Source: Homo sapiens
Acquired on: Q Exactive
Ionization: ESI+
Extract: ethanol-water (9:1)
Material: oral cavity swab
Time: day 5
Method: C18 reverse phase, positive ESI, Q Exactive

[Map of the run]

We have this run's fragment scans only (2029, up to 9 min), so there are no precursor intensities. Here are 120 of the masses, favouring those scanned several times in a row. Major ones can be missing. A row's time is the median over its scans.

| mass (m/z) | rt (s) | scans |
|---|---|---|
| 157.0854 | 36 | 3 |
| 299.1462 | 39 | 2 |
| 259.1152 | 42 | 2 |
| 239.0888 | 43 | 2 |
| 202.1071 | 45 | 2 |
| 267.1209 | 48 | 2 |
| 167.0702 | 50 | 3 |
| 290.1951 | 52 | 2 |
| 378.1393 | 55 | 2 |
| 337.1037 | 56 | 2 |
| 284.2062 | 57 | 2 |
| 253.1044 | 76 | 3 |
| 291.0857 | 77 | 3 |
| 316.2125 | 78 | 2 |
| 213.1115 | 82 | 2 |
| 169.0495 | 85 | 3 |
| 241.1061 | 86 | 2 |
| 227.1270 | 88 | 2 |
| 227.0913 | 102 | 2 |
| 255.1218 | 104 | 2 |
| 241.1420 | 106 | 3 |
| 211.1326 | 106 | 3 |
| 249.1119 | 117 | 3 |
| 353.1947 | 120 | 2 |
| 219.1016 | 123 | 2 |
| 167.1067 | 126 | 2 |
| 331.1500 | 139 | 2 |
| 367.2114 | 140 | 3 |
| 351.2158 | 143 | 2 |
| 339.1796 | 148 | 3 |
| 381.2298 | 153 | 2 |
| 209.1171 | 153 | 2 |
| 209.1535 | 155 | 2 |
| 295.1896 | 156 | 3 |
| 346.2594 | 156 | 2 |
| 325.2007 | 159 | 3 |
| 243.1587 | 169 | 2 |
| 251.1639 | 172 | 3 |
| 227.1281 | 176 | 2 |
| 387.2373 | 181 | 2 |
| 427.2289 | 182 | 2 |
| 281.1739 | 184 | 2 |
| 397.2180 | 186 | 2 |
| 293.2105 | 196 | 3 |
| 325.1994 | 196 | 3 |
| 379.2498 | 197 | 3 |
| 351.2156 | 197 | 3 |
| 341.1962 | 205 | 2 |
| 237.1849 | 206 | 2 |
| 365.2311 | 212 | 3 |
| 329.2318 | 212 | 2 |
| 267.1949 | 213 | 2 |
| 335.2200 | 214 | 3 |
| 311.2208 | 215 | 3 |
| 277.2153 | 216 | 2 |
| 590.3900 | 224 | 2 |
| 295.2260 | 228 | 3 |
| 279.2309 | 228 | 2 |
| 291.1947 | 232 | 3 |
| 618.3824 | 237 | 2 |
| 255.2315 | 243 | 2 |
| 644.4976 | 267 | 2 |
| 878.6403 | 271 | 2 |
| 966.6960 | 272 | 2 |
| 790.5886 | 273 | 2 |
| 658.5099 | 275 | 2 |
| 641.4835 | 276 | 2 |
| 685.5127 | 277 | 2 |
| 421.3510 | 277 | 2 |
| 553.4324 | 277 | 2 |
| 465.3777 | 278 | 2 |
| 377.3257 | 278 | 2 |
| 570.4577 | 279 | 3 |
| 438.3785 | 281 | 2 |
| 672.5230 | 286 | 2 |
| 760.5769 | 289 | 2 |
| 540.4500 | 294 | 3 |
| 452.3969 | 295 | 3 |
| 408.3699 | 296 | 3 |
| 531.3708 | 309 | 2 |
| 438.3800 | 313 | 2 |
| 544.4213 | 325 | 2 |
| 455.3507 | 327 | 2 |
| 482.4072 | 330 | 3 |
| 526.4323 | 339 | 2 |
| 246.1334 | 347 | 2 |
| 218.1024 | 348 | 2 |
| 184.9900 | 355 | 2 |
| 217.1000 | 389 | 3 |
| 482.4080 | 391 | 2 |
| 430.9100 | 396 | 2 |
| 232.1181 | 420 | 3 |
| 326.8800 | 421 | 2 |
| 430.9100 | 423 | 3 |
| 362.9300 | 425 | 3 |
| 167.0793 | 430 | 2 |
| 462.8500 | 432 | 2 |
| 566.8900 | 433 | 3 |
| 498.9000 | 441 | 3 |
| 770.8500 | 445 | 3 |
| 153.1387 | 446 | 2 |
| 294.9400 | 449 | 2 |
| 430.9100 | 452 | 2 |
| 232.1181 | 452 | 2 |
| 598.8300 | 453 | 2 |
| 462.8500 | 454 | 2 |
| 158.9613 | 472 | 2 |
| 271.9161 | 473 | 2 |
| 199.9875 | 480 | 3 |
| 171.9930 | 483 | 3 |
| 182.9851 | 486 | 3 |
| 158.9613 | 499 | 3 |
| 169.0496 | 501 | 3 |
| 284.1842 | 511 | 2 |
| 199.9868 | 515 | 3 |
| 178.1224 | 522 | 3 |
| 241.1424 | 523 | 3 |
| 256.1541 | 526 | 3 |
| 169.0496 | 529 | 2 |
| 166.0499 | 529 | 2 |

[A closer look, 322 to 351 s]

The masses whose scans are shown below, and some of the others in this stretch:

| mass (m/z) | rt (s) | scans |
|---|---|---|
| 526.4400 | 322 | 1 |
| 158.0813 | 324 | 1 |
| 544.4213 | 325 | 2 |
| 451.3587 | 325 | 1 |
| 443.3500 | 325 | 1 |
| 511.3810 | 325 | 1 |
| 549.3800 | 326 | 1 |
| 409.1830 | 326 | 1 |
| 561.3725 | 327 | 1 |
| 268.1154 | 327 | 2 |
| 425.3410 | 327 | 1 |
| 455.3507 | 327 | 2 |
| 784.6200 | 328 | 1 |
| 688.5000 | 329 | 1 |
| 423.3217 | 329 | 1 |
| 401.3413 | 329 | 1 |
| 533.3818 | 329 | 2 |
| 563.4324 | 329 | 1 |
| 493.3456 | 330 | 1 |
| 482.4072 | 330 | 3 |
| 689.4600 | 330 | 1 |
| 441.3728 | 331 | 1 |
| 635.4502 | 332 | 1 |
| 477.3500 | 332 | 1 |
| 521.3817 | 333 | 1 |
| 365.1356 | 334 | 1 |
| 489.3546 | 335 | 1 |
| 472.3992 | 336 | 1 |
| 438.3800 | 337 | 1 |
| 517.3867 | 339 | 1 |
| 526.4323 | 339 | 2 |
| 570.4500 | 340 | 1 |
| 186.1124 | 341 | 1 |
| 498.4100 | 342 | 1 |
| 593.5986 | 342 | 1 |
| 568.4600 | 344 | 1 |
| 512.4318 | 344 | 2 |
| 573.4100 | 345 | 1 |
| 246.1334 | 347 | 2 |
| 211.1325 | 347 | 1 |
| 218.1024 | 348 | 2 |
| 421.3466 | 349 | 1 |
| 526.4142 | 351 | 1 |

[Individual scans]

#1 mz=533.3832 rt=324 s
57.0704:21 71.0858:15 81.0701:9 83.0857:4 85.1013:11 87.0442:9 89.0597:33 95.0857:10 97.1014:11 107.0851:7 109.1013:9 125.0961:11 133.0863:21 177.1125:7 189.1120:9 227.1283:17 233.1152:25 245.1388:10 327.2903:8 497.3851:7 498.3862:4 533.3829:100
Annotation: Ion C30H54NaO6+, likely [M+Na]+ of C30H54O6; structure open. This scan alone may not settle the call.
Fragment ions:
- 533.3829 C30H54NaO6+ (precursor)
- 497.3851 C29H53O6+ (loss of CHNa)
- 327.2903 C20H39O3+
- 245.1388 C12H21O5+
- 233.1152 C12H18NaO3+
- 227.1283 C12H19O4+
- 189.1120 C9H17O4+
- 109.1013 C8H13+
- 107.0851 C8H11+
- 97.1014 C7H13+
- 95.0857 C7H11+
- 87.0442 C4H7O2+
- 85.1013 C6H13+
- 83.0857 C6H11+
- 81.0701 C6H9+
- 71.0858 C5H11+
- 57.0704 C4H9+

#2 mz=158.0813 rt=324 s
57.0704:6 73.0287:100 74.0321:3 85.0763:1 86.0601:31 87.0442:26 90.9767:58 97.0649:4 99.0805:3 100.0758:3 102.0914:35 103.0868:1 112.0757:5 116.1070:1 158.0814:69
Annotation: Tentative composition C7H12NO3+.
Fragment ions:
- 158.0814 C7H12NO3+ (precursor)
- 112.0757 C6H10NO+ (loss of CH2O2)
- 102.0914 C5H12NO+ (loss of C2O2)
- 97.0649 C6H9O+ (loss of CH3NO2)
- 87.0442 C4H7O2+ (loss of C3H5NO)
- 86.0601 C4H8NO+ (loss of C3H4O2)
- 73.0287 C3H5O2+ (loss of C4H7NO)
- 57.0704 C4H9+ (loss of C3H3NO3)

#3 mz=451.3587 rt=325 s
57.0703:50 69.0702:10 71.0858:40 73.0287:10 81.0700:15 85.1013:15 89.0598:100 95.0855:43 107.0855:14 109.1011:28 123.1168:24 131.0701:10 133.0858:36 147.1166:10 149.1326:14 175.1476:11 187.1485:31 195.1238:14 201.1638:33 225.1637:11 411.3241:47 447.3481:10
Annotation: [M+H-H2O]+ of C31H48O3; best candidate, uncertain: methyl betulonate, C=C(C)C1CCC2(C(=O)OC)CCC3(C)C(CCC4C5(C)CCC(=O)C(C)(C)C5CCC43C)C12. Likely class: Prenol lipids. This scan alone may not settle the call.
Fragment ions:
- 411.3241 C28H43O2+ (loss of C3H4)
- 225.1637 C17H21+
- 201.1638 C15H21+
- 187.1485 C14H19+
- 175.1476 C13H19+
- 149.1326 C11H17+
- 147.1166 C11H15+
- 123.1168 C9H15+
- 109.1011 C8H13+
- 107.0855 C8H11+
- 95.0855 C7H11+
- 85.1013 C6H13+
- 81.0700 C6H9+
- 73.0287 C3H5O2+
- 71.0858 C5H11+
- 69.0702 C5H9+
- 57.0703 C4H9+
Possible structures for C31H48O3 [M+H-H2O]+ (probability):
- methyl betulonate, C=C(C)C1CCC2(C(=O)OC)CCC3(C)C(CCC4C5(C)CCC(=O)C(C)(C)C5CCC43C)C12, p=0.69
- something else, p=0.31

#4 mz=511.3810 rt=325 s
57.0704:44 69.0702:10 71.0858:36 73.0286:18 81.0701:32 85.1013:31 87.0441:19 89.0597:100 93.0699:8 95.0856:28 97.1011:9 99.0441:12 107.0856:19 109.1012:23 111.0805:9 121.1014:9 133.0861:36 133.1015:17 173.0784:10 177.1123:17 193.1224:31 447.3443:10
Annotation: Ion C26H55O9+, likely [M+H]+ of C26H54O9; structure open. Likely class: Organooxygen compounds.
Fragment ions:
- 193.1224 C12H17O2+
- 177.1123 C8H17O4+
- 133.1015 C10H13+
- 133.0861 C6H13O3+
- 111.0805 C7H11O+
- 109.1012 C8H13+
- 107.0856 C8H11+
- 99.0441 C5H7O2+
- 97.1011 C7H13+
- 95.0856 C7H11+
- 93.0699 C7H9+
- 89.0597 C4H9O2+
- 87.0441 C4H7O2+
- 85.1013 C6H13+
- 81.0701 C6H9+
- 73.0286 C3H5O2+
- 71.0858 C5H11+
- 69.0702 C5H9+
- 57.0704 C4H9+
Possible structures for C26H54O9 [M+H]+ (probability):
- CCCCCCCCCCOCCOCCOCCOCCOCCOCCOCCOCCO, p=0.43
- something else, p=0.57

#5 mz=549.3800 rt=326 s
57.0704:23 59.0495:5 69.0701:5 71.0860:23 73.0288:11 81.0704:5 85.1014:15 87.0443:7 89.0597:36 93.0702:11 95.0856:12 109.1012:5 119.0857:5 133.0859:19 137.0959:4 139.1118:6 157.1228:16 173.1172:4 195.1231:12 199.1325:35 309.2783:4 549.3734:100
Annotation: Ion C30H54NaO7+, likely [M+Na]+ of C30H54O7; structure open. Another ion of the same compound would help confirm this.
Fragment ions:
- 549.3734 C30H54NaO7+ (precursor)
- 199.1325 C11H19O3+
- 195.1231 C8H19O5+
- 173.1172 C9H17O3+
- 157.1228 C9H17O2+
- 139.1118 C9H15O+
- 137.0959 C9H13O+
- 119.0857 C9H11+
- 109.1012 C8H13+
- 95.0856 C7H11+
- 93.0702 C7H9+
- 87.0443 C4H7O2+
- 85.1014 C6H13+
- 81.0704 C6H9+
- 73.0288 C3H5O2+
- 71.0860 C5H11+
- 69.0701 C5H9+
- 59.0495 C3H7O+
- 57.0704 C4H9+

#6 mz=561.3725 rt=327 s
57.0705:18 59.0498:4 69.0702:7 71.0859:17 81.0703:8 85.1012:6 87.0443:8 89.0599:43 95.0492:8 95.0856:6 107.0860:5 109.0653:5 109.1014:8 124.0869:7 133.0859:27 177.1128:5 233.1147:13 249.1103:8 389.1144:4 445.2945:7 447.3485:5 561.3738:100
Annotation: Tentative composition C31H54NaO7+. Another ion of the same compound would help confirm this.
Fragment ions:
- 561.3738 C31H54NaO7+ (precursor)
- 447.3485 C28H47O4+ (loss of C3H7NaO3)
- 445.2945 C25H42NaO5+ (loss of C6H12O2)
- 233.1147 C12H18NaO3+
- 109.1014 C8H13+
- 109.0653 C7H9O+
- 107.0860 C8H11+
- 95.0856 C7H11+
- 95.0492 C6H7O+
- 87.0443 C4H7O2+
- 85.1012 C6H13+
- 81.0703 C6H9+
- 71.0859 C5H11+
- 69.0702 C5H9+
- 59.0498 C3H7O+
- 57.0705 C4H9+

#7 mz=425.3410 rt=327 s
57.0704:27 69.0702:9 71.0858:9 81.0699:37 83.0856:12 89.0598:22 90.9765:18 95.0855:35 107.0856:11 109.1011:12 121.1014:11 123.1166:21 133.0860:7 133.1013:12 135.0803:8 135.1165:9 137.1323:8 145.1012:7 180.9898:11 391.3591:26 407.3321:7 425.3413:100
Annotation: Tentative composition C29H45O2+.
Fragment ions:
- 425.3413 C29H45O2+ (precursor)
- 407.3321 C29H43O+ (loss of H2O)
- 145.1012 C11H13+
- 137.1323 C10H17+
- 135.1165 C10H15+
- 133.1013 C10H13+
- 123.1166 C9H15+
- 109.1011 C8H13+
- 107.0856 C8H11+
- 95.0855 C7H11+
- 83.0856 C6H11+
- 81.0699 C6H9+
- 71.0858 C5H11+
- 69.0702 C5H9+
- 57.0704 C4H9+

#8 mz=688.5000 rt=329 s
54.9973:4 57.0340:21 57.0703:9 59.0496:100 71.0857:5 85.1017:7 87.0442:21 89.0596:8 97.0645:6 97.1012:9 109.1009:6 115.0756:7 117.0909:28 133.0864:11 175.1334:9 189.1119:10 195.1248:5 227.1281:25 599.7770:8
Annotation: Tentative composition C37H70NO10+.
Fragment ions:
- 227.1281 C12H19O4+
- 189.1119 C9H17O4+
- 175.1334 C9H19O3+
- 117.0909 C6H13O2+
- 115.0756 C6H11O2+
- 109.1009 C8H13+
- 97.1012 C7H13+
- 97.0645 C6H9O+
- 87.0442 C4H7O2+
- 85.1017 C6H13+
- 71.0857 C5H11+
- 59.0496 C3H7O+
- 57.0703 C4H9+
- 57.0340 C3H5O+

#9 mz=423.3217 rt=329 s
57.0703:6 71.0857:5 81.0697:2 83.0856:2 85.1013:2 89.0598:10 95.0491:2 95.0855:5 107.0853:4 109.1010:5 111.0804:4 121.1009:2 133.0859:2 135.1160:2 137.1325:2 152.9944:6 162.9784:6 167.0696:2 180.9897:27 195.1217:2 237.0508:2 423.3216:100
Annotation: Tentative composition C27H44NaO2+. Another ion of the same compound would help confirm this.

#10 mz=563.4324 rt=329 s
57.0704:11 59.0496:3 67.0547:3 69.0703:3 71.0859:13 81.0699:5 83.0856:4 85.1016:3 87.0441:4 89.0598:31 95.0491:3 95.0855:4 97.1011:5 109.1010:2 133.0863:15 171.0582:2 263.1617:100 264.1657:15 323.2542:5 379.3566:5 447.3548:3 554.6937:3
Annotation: Fragments with one fitting formula: 89.0598 C4H9O2+, 81.0699 C6H9+, 71.0859 C5H11+, 57.0704 C4H9+. No confident formula. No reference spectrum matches.

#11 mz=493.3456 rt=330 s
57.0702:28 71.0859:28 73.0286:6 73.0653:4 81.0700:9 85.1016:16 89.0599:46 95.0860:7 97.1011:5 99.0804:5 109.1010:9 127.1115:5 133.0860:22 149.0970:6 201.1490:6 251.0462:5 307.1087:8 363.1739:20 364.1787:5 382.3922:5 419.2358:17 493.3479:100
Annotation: Fragments with one fitting formula: 149.0970 C10H13O+, 109.1010 C8H13+, 97.1011 C7H13+, 95.0860 C7H11+, 89.0599 C4H9O2+, 85.1016 C6H13+, 81.0700 C6H9+, 73.0653 C4H9O+, 73.0286 C3H5O2+, 71.0859 C5H11+, 57.0702 C4H9+. No confident formula. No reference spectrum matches.

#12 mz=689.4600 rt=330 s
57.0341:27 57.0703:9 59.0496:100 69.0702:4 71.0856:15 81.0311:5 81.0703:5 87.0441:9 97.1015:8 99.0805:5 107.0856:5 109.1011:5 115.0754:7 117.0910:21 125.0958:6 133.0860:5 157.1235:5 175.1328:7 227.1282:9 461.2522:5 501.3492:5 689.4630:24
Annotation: Fragments with one fitting formula: 97.1015 C7H13+, 87.0441 C4H7O2+, 71.0856 C5H11+, 59.0496 C3H7O+, 57.0703 C4H9+, 57.0341 C3H5O+. Ranked ion formulas (unconfirmed): C40H65O9+, score 0.30. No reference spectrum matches.

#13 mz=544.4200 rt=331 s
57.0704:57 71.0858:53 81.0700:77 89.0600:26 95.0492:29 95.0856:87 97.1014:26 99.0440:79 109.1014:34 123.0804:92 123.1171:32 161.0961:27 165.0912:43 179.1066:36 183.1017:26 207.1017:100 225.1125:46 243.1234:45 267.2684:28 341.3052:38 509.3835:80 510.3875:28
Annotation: Comes out with scan 5, and together they fit one molecule, C30H54O7, as [M+Na]+ there and [M+NH4]+ here. That would make the ion C30H58NO7+.
Fragment ions:
- 509.3835 C30H53O6+ (loss of H2O + NH3)
- 341.3052 C21H41O3+
- 267.2684 C18H35O+
- 243.1234 C12H19O5+
- 225.1125 C12H17O4+
- 207.1017 C12H15O3+
- 183.1017 C10H15O3+
- 179.1066 C11H15O2+
- 165.0912 C10H13O2+
- 161.0961 C11H13O+
- 123.1171 C9H15+
- 109.1014 C8H13+
- 99.0440 C5H7O2+
- 97.1014 C7H13+
- 95.0856 C7H11+
- 95.0492 C6H7O+
- 81.0700 C6H9+
- 71.0858 C5H11+
- 57.0704 C4H9+

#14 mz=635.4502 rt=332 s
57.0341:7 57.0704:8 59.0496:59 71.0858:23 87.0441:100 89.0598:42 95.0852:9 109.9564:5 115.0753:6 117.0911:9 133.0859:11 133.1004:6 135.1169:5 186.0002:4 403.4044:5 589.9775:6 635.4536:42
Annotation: Ranked ion formulas (unconfirmed): C37H63O8+, score 0.65. If right, neutral C37H62O8, [M+H]+. Under C37H63O8+: assigned ions: 135.1169 C10H15+, 133.1004 C10H13+, 117.0911 C6H13O2+, 115.0753 C6H11O2+, 95.0852 C7H11+, 87.0441 C4H7O2+, 71.0858 C5H11+, 59.0496 C3H7O+, 57.0704 C4H9+, 57.0341 C3H5O+. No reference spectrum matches.

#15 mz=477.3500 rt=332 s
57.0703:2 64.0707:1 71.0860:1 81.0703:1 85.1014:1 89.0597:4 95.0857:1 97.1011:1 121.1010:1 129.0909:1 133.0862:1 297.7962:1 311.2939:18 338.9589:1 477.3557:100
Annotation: Ion C27H50NaO5+, likely [M+Na]+ of C27H50O5; structure open.
Fragment ions:
- 477.3557 C27H50NaO5+ (precursor)
- 311.2939 C20H39O2+ (loss of C7H11NaO3)
- 129.0909 C7H13O2+
- 97.1011 C7H13+
- 95.0857 C7H11+
- 85.1014 C6H13+
- 81.0703 C6H9+
- 71.0860 C5H11+
- 57.0703 C4H9+

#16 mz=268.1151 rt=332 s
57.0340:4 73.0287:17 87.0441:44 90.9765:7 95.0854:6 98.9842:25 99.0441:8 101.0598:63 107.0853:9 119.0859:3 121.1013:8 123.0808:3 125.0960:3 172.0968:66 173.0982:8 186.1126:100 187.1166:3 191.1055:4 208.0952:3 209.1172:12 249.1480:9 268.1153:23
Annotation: Ion C11H19NNaO5+, likely [M+Na]+ of C11H19NO5; structure open. Likely class: Carboxylic acids and derivatives. Another ion of the same compound would help confirm this.
Fragment ions:
- 268.1153 C11H19NNaO5+ (precursor)
- 186.1126 C9H16NO3+ (loss of C2H3NaO2)
- 172.0968 C8H14NO3+ (loss of C3H5NaO2)
- 107.0853 C8H11+ (loss of C3H8NNaO5)
- 101.0598 C5H9O2+ (loss of C6H10NNaO3)
- 99.0441 C5H7O2+ (loss of C6H12NNaO3)
- 95.0854 C7H11+ (loss of C4H8NNaO5)
- 87.0441 C4H7O2+ (loss of C7H12NNaO3)
- 73.0287 C3H5O2+ (loss of C8H14NNaO3)
- 57.0340 C3H5O+

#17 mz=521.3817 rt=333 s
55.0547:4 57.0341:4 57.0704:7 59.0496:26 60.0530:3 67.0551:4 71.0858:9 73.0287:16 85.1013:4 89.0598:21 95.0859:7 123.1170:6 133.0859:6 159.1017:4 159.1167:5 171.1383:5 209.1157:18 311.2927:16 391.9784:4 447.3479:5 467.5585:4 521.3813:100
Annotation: Tentative composition C29H54NaO6+.
Fragment ions:
- 521.3813 C29H54NaO6+ (precursor)
- 447.3479 C28H47O4+
- 311.2927 C20H39O2+
- 209.1157 C10H18NaO3+
- 171.1383 C10H19O2+
- 159.1167 C12H15+
- 159.1017 C8H15O3+
- 123.1170 C9H15+
- 95.0859 C7H11+
- 85.1013 C6H13+
- 73.0287 C3H5O2+
- 71.0858 C5H11+
- 67.0551 C5H7+
- 59.0496 C3H7O+
- 57.0704 C4H9+
- 57.0341 C3H5O+
- 55.0547 C4H7+

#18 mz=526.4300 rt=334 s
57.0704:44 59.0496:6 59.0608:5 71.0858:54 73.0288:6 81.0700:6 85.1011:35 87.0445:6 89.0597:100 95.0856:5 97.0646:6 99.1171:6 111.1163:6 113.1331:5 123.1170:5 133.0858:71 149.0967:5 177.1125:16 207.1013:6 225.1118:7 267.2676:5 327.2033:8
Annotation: Tentatively CCCCCCCCCCCCCOCCOCCOCCOCCOCCOCCOCCO or a related isomer (C27H56O8, [M+NH4]+). Likely class: Organooxygen compounds.
Fragment ions:
- 327.2033 C14H31O8+ (loss of C13H29N)
- 267.2676 C18H35O+
- 225.1118 C12H17O4+
- 207.1013 C12H15O3+
- 149.0967 C10H13O+
- 123.1170 C9H15+
- 113.1331 C8H17+
- 111.1163 C8H15+
- 99.1171 C7H15+
- 97.0646 C6H9O+
- 95.0856 C7H11+
- 87.0445 C4H7O2+
- 85.1011 C6H13+
- 81.0700 C6H9+
- 73.0288 C3H5O2+
- 71.0858 C5H11+
- 59.0496 C3H7O+
- 57.0704 C4H9+

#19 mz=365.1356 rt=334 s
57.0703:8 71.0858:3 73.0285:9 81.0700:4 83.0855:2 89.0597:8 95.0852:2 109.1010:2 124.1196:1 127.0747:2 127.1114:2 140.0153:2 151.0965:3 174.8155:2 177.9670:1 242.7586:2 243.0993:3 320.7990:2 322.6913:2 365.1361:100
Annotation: [M+Na]+ of C20H22O5; best candidate, uncertain: Di(propylene glycol) dibenzoate, CC(COCC(C)OC(=O)c1ccccc1)OC(=O)c1ccccc1. Likely class: Benzene and substituted derivatives. Another ion of the same compound would help confirm this.
Fragment ions:
- 365.1361 C20H22NaO5+ (precursor)
- 243.0993 C13H16NaO3+ (loss of C7H6O2)
- 151.0965 C6H15O4+
- 127.1114 C8H15O+
- 127.0747 C7H11O2+
- 109.1010 C8H13+
- 95.0852 C7H11+
- 83.0855 C6H11+
- 81.0700 C6H9+
- 73.0285 C3H5O2+
- 71.0858 C5H11+
- 57.0703 C4H9+

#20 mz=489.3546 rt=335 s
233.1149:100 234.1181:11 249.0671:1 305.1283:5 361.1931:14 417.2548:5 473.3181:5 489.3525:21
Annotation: Ion C28H50NaO5+, likely [M+Na]+ of C28H50O5; structure open.
Fragment ions:
- 489.3525 C28H50NaO5+ (precursor)
- 233.1149 C12H18NaO3+

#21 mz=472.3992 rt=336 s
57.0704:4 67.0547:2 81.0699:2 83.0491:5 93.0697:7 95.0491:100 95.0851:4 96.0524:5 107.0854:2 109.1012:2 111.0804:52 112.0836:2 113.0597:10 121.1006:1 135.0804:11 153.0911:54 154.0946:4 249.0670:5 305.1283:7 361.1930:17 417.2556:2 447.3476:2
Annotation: Ion C27H54NO5+, likely [M+NH4]+ of C27H50O5; structure open. This scan alone may not settle the call.
Fragment ions:
- 153.0911 C9H13O2+
- 113.0597 C6H9O2+
- 111.0804 C7H11O+
- 95.0851 C7H11+
- 95.0491 C6H7O+
- 93.0697 C7H9+
- 83.0491 C5H7O+
- 57.0704 C4H9+

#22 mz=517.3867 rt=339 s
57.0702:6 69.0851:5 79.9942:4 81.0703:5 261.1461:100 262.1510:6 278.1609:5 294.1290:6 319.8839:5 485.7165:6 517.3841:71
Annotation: Ion C30H54NaO5+, likely [M+Na]+ of C30H54O5; structure open. This scan alone may not settle the call.
Fragment ions:
- 517.3841 C30H54NaO5+ (precursor)
- 261.1461 C14H22NaO3+
- 81.0703 C6H9+
- 57.0702 C4H9+

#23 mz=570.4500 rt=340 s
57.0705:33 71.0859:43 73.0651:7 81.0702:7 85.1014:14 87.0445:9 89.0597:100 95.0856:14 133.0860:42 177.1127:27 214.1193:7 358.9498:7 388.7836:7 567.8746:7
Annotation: Fragments with one fitting formula: 95.0856 C7H11+, 89.0597 C4H9O2+, 87.0445 C4H7O2+, 85.1014 C6H13+, 81.0702 C6H9+, 71.0859 C5H11+, 57.0705 C4H9+. No confident formula. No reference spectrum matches.

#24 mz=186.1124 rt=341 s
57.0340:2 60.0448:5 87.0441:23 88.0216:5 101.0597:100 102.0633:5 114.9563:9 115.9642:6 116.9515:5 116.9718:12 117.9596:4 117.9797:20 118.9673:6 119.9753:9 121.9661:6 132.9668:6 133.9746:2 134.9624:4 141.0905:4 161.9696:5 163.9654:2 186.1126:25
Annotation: Tentative composition C9H16NO3+.
Fragment ions:
- 186.1126 C9H16NO3+ (precursor)
- 141.0905 C8H13O2+ (loss of CH3NO)
- 101.0597 C5H9O2+ (loss of C4H7NO)
- 87.0441 C4H7O2+ (loss of C5H9NO)
- 60.0448 C2H6NO+ (loss of C7H10O2)

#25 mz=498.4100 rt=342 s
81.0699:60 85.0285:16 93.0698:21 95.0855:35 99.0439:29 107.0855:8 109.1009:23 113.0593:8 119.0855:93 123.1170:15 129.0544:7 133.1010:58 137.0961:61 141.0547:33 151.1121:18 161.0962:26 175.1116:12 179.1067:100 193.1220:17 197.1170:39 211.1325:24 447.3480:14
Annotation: Fragments with one fitting formula: 133.1010 C10H13+, 123.1170 C9H15+, 119.0855 C9H11+, 109.1009 C8H13+, 107.0855 C8H11+, 95.0855 C7H11+, 93.0698 C7H9+, 85.0285 C4H5O2+, 81.0699 C6H9+. No confident formula. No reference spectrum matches.

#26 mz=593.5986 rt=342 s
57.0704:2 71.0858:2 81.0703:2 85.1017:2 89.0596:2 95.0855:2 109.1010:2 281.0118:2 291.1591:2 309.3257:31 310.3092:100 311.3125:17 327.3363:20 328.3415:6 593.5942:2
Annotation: [M+H]+ of C38H76N2O2; probably CCCCCCCCCCCCCCCCCC(=O)NCCNC(=O)CCCCCCCCCCCCCCCCC or a near isomer. Likely class: Fatty Acyls.
Fragment ions:
- 593.5942 C38H77N2O2+ (precursor)
- 327.3363 C20H43N2O+
- 310.3092 C20H40NO+
- 309.3257 C20H41N2+

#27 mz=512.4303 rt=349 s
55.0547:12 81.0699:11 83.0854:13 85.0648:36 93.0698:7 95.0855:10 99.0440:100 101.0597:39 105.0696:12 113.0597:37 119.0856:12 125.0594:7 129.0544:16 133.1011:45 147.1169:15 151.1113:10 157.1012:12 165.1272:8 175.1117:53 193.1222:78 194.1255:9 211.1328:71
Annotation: Comes out with scan 22, and together they fit one molecule, C30H54O5, as [M+Na]+ there and [M+NH4]+ here. That would make the ion C30H58NO5+.
Fragment ions:
- 211.1328 C12H19O3+
- 193.1222 C12H17O2+
- 175.1117 C12H15O+
- 165.1272 C11H17O+
- 157.1012 C12H13+
- 151.1113 C10H15O+
- 147.1169 C11H15+
- 133.1011 C10H13+
- 129.0544 C6H9O3+
- 125.0594 C7H9O2+
- 119.0856 C9H11+
- 113.0597 C6H9O2+
- 105.0696 C8H9+
- 101.0597 C5H9O2+
- 99.0440 C5H7O2+
- 95.0855 C7H11+
- 93.0698 C7H9+
- 85.0648 C5H9O+
- 83.0854 C6H11+
- 81.0699 C6H9+
- 55.0547 C4H7+

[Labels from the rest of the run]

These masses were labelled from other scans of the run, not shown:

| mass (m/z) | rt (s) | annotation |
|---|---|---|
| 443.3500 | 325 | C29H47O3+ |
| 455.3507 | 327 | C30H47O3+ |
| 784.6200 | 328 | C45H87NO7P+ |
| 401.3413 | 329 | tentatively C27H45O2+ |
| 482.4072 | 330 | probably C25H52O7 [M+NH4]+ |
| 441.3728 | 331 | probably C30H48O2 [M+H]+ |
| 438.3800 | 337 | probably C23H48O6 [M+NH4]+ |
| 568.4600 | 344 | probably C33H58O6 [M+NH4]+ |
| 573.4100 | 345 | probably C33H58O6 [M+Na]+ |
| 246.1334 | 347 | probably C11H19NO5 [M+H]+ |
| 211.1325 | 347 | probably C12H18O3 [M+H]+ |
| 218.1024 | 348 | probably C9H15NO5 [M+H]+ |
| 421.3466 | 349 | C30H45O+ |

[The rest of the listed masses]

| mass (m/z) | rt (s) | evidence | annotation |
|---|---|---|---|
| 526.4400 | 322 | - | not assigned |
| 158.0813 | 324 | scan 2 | tentatively C7H12NO3+ |
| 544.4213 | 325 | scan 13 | probably C30H54O7 [M+NH4]+ |
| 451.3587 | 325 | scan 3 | tentatively methyl betulonate, C31H48O3 [M+H-H2O]+ |
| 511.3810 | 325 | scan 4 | probably C26H54O9 [M+H]+ |
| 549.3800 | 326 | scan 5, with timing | probably [M+Na]+ of the molecule that gives 544.4213 (C30H54O7) |
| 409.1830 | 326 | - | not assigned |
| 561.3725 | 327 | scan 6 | tentatively C31H54NaO7+ |
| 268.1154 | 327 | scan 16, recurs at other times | probably C11H19NO5 [M+Na]+ (perhaps background, or a peak's tail) |
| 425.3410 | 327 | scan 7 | tentatively C29H45O2+ |
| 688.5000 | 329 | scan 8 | tentatively C37H70NO10+ |
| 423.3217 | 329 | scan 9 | tentatively C27H44NaO2+ |
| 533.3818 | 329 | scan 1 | probably C30H54O6 [M+Na]+ |
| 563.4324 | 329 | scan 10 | not assigned |
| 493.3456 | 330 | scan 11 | not assigned |
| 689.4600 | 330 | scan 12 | not assigned |
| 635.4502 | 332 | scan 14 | not assigned |
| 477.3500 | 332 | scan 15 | probably C27H50O5 [M+Na]+ |
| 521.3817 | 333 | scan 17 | tentatively C29H54NaO6+ |
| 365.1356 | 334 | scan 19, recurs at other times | tentatively Di(propylene glycol) dibenzoate, C20H22O5 [M+Na]+, usually a lab contaminant (perhaps background, or a peak's tail) |
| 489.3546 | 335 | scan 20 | probably C28H50O5 [M+Na]+ |
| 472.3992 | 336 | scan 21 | probably C27H50O5 [M+NH4]+ |
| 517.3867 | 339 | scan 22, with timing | probably [M+Na]+ of the molecule that gives 512.4318 (C30H54O5) |
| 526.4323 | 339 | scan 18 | tentatively CCCCCCCCCCCCCOCCOCCOCCOCCOCCOCCOCCO or an isomer, C27H56O8 [M+NH4]+, usually a lab contaminant |
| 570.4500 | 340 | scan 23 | not assigned |
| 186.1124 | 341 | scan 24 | tentatively C9H16NO3+ |
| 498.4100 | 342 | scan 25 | not assigned |
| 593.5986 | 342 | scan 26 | likely CCCCCCCCCCCCCCCCCC(=O)NCCNC(=O)CCCCCCCCCCCCCCCCC or an isomer, C38H76N2O2 [M+H]+, usually a lab contaminant |
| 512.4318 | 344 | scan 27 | probably C30H54O5 [M+NH4]+ |
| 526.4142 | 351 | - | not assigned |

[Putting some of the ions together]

- At 325 s, 2 masses probably come from one molecule, C30H54O7: 544.4213 [M+NH4]+ and 549.3800 [M+Na]+.
- At 344 s, 2 masses probably come from one molecule, C30H54O5: 512.4318 [M+NH4]+ and 517.3867 [M+Na]+.